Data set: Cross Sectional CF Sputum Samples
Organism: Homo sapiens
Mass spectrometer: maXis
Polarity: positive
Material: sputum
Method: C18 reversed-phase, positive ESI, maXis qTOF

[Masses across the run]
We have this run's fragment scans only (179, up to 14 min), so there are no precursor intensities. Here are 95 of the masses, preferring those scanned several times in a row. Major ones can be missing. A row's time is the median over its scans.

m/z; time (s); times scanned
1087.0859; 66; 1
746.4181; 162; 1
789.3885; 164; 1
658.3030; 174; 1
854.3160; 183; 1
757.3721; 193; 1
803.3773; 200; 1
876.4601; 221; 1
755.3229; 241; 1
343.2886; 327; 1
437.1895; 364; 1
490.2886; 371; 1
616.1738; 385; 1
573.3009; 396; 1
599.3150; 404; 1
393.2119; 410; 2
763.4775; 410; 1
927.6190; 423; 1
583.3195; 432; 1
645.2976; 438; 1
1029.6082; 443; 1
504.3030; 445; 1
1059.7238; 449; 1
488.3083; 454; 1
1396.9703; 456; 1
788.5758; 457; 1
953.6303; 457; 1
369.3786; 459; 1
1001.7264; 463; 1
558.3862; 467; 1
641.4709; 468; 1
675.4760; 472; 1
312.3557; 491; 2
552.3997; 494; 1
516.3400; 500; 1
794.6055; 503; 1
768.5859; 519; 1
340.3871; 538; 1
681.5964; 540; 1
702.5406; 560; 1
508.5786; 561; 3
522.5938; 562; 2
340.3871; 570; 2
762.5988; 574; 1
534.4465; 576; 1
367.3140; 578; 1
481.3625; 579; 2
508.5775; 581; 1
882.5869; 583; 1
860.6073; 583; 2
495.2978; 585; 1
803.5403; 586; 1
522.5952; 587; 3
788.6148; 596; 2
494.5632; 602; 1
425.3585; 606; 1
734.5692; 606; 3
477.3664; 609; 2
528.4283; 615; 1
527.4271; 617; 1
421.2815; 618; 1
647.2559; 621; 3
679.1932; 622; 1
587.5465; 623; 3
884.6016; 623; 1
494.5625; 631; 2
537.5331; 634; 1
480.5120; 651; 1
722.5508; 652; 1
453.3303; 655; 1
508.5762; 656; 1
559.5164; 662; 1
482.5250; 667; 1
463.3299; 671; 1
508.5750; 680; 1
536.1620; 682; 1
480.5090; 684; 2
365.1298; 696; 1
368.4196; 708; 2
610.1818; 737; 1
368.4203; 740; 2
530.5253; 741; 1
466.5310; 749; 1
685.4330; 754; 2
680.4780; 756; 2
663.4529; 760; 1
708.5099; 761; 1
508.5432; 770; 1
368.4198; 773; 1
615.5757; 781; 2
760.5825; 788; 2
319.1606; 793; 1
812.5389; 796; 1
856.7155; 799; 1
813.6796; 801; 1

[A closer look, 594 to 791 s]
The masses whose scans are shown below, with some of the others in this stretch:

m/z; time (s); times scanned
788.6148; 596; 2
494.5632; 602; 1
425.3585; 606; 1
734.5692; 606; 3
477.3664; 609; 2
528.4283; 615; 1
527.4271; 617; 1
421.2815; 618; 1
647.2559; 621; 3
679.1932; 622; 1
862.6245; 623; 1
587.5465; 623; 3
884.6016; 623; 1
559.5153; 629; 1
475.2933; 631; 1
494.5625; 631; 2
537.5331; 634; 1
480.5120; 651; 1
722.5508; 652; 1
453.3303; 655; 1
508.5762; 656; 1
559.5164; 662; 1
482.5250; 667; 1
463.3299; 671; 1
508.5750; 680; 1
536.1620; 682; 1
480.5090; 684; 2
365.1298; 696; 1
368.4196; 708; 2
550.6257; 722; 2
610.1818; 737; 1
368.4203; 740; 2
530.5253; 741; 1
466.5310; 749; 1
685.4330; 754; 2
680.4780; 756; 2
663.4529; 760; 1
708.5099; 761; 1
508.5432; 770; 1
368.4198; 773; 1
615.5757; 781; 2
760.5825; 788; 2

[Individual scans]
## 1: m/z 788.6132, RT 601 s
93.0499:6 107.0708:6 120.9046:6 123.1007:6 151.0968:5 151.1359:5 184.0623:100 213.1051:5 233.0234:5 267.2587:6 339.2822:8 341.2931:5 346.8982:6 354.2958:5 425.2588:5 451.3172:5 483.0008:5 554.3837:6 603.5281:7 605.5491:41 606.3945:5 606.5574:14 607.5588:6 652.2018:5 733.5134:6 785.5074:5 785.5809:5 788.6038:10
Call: Tentative composition C44H87NO8P+. A better scan would help confirm this.

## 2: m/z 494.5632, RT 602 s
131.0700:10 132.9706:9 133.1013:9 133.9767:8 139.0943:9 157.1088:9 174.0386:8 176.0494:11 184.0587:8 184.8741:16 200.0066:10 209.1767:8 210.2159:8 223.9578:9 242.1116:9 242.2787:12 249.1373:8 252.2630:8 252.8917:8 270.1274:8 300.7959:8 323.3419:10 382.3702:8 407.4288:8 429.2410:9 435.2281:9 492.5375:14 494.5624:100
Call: Tentative composition C34H72N+. A better scan would help confirm this.

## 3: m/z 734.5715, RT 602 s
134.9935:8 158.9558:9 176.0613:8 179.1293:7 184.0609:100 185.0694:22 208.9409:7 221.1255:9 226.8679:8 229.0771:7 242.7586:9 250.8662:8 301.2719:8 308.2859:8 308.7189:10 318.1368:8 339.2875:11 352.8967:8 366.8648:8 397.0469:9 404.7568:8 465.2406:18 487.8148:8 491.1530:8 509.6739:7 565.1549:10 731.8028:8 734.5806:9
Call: Tentative composition C40H81NO8P+. A better scan would help confirm this.
Peak formulas, by exact mass: 184.0609: C8H10NO4+; 185.0694: C8H11NO4+•; 301.2719: C18H37O3+; 339.2875: C21H39O3+

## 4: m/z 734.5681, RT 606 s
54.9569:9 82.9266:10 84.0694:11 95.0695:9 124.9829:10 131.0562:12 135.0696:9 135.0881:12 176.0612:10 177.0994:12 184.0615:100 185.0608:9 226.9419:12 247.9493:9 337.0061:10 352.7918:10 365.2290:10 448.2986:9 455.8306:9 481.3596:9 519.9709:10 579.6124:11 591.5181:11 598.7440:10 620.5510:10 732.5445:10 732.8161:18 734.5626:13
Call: Tentative composition C40H81NO8P+. Class: Glycerophospholipids.
Peak formulas, by exact mass: 184.0615: C8H10NO4+; 185.0608: C12H9O2+; 734.5626: C40H81NO8P+ (precursor)

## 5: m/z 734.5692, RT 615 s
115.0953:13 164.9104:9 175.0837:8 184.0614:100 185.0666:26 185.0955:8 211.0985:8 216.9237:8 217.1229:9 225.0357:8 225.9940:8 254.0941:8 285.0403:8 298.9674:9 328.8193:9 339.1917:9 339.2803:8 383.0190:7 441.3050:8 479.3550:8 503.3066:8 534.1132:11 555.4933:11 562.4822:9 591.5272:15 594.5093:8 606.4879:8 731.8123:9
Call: Tentative composition C40H81NO8P+.
Peak formulas, by exact mass: 184.0614: C8H10NO4+; 185.0955: C13H13O+; 217.1229: C14H17O2+; 254.0941: C12H17NO3P+; 339.1917: C15H32O6P+; 594.5093: C36H68NO5+; 606.4879: C33H69NO6P+

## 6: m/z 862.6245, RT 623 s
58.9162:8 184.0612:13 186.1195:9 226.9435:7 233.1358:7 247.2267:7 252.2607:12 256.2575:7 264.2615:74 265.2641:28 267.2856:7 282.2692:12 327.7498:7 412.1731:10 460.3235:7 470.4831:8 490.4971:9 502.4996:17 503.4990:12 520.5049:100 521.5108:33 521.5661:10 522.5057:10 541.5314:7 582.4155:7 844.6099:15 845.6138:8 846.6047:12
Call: Probably Hex2Cer 34:1;O2, C46H87NO13, as [M+H]+.

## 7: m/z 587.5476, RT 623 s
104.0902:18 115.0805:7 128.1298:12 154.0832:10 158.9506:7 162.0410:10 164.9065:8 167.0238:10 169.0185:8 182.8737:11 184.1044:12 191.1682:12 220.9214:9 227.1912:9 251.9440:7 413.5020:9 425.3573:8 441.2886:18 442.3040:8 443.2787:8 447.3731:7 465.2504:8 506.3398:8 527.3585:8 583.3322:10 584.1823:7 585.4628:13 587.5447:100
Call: Tentative composition C36H72N2NaO2+. Another ion of the same compound would help confirm this.

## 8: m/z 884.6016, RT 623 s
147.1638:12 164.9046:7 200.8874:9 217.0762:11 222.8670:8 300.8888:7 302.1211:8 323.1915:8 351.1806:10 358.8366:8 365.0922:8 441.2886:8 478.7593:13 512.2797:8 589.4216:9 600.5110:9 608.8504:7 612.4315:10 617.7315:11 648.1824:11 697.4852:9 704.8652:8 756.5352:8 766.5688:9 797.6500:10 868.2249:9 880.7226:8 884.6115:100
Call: Appears at about the same time as scan 6, and together they fit one molecule, C46H87NO13, as [M+H]+ there and [M+Na]+ here. The ion is then C46H87NNaO13+.

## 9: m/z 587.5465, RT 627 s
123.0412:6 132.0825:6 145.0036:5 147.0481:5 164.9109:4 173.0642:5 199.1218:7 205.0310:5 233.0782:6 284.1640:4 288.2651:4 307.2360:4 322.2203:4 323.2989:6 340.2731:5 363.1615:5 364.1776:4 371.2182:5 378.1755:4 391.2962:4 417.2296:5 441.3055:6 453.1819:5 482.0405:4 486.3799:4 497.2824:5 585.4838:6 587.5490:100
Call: Tentative composition C36H72N2NaO2+. Another ion of the same compound would help confirm this.

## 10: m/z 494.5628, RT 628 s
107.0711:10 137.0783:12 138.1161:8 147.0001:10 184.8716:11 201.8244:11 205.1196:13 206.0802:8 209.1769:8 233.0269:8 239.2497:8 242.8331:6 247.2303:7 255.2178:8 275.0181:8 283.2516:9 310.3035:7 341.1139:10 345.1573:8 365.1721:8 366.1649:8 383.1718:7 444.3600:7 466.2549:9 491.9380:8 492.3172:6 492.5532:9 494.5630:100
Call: Tentative composition C34H72N+. A better scan would help confirm this.

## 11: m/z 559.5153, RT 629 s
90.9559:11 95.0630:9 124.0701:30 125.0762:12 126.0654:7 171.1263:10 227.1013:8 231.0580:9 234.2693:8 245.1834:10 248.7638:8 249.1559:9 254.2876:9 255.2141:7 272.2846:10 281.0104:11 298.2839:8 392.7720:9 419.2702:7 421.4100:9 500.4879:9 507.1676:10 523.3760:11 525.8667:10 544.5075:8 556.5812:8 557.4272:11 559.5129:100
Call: Tentative composition C34H68N2NaO2+. Another ion of the same compound would help confirm this.

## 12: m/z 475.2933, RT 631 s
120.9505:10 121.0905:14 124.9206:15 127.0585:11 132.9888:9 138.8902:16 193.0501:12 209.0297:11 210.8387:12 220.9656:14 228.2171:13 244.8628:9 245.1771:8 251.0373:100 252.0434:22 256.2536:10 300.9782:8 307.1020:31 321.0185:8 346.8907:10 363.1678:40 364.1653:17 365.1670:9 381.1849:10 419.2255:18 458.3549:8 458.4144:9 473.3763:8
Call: Tentative composition C28H44O4P+. A better scan would help confirm this. Some main peaks are unassigned, so the spectrum may be mixed.

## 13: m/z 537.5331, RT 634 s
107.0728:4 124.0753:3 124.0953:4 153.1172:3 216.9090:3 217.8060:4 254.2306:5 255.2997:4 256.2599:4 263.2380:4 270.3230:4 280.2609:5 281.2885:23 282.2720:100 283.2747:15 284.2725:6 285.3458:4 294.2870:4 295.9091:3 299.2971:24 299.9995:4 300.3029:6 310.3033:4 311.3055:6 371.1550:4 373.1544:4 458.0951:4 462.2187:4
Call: Tentative composition C34H69N2O2+. A better scan would help confirm this. Some main peaks are unassigned, so the spectrum may be mixed.

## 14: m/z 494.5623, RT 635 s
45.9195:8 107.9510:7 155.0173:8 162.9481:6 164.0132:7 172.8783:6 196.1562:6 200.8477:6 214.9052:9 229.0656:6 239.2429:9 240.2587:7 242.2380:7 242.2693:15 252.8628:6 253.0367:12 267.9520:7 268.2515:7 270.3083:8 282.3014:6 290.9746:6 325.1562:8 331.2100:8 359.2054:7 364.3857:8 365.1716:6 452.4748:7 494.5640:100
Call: Tentative composition C34H72N+. A better scan would help confirm this.

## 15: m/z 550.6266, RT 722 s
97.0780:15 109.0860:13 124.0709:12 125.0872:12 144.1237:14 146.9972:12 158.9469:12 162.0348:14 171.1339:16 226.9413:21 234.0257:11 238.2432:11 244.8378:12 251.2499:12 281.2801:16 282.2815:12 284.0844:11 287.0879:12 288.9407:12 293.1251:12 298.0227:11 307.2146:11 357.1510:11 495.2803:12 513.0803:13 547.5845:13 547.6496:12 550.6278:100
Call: Tentative composition C38H80N+. Some main peaks are unassigned, so the spectrum may be mixed.

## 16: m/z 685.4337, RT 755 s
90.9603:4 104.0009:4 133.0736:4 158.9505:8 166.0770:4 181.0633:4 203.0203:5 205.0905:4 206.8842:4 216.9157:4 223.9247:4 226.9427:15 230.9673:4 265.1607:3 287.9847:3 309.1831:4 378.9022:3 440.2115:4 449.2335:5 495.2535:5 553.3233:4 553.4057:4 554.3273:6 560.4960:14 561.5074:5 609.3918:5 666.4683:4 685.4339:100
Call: The ion is C42H63NaO4P+. Another ion of the same compound would help confirm this.

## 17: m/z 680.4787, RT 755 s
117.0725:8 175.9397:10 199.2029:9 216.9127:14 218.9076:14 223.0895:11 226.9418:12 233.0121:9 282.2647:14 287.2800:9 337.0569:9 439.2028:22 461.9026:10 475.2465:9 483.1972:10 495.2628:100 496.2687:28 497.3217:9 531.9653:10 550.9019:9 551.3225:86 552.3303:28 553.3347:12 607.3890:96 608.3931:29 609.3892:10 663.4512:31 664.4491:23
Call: Tentative composition C42H67NO4P+. Class: Organic phosphoric acids and derivatives. A better scan would help confirm this.
Peak formulas, by exact mass: 439.2028: C26H32O4P+; 495.2628: C30H40O4P+; 607.3890: C38H56O4P+; 663.4512: C42H64O4P+; 664.4491: C41H63NO4P+

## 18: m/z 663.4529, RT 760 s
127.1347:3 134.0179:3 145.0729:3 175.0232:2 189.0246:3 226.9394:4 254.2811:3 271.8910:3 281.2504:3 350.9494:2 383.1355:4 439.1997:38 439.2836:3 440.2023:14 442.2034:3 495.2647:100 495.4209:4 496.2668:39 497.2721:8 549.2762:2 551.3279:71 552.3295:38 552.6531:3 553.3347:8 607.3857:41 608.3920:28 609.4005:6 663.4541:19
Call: Putatively Tris(2,4-di-tert-butylphenyl)phosphate (C42H63O4P, [M+H]+): CC(C)(C)c1ccc(OP(=O)(Oc2ccc(C(C)(C)C)cc2C(C)(C)C)Oc2ccc(C(C)(C)C)cc2C(C)(C)C)c(C(C)(C)C)c1. Class: Organic phosphoric acids and derivatives.
Peak formulas, by exact mass: 495.2647: C30H40O4P+; 551.3279: C34H48O4P+; 663.4541: C42H64O4P+ (precursor)

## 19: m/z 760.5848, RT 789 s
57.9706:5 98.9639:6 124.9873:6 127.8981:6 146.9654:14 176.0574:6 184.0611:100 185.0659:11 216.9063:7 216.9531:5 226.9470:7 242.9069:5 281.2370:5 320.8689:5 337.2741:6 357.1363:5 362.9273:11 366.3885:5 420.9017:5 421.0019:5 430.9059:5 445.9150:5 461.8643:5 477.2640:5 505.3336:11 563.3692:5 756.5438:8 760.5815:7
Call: Tentative composition C42H83NO8P+. Class: Glycerophospholipids.
Peak formulas, by exact mass: 184.0611: C8H10NO4+; 337.2741: C21H37O3+; 477.2640: C23H42O8P+; 563.3692: C29H56O8P+; 760.5815: C42H83NO8P+ (precursor)

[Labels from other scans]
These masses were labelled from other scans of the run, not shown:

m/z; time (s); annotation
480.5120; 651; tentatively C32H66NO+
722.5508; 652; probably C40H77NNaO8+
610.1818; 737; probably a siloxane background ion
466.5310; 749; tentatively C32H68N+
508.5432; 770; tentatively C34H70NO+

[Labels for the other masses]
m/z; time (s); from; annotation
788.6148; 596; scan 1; tentatively C44H87NO8P+
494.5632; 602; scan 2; tentatively C34H72N+
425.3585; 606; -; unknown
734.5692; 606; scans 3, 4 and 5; tentatively C40H81NO8P+
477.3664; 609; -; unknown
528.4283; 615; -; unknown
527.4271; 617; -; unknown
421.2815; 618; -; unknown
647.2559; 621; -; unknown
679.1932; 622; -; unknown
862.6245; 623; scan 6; likely Hex2Cer 34:1;O2, C46H87NO13 [M+H]+
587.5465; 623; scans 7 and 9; tentatively C36H72N2NaO2+
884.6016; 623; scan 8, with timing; probably [M+Na]+ of the molecule that gives 862.6245 (likely Hex2Cer 34:1;O2)
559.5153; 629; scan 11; tentatively C34H68N2NaO2+
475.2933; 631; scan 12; tentatively C28H44O4P+ (the spectrum may be mixed)
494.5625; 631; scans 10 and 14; tentatively C34H72N+
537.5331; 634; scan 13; tentatively C34H69N2O2+ (the spectrum may be mixed)
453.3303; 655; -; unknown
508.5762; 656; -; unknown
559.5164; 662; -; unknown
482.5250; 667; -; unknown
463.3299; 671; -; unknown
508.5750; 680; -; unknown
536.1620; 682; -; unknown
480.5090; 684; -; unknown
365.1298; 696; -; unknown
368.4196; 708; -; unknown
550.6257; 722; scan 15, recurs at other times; tentatively C38H80N+ (the spectrum may be mixed) (perhaps background, or a peak's tail)
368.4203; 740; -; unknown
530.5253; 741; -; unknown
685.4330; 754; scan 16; probably C42H63NaO4P+
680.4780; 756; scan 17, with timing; probably [M+NH4]+ of the molecule that gives 663.4529 (putatively Tris(2,4-di-tert-butylphenyl)phosphate), usually a lab contaminant
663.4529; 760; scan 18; putatively Tris(2,4-di-tert-butylphenyl)phosphate, C42H63O4P [M+H]+, usually a lab contaminant
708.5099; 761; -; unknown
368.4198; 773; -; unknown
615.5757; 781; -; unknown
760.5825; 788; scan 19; tentatively C42H83NO8P+

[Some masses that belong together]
- At 623 s, 2 masses probably come from one molecule, likely Hex2Cer 34:1;O2 (C46H87NO13): 862.6245 [M+H]+ and 884.6016 [M+Na]+.
- At 760 s, 2 masses probably come from one molecule, putatively Tris(2,4-di-tert-butylphenyl)phosphate (C42H63O4P), usually a lab contaminant: 663.4529 [M+H]+ and 680.4780 [M+NH4]+.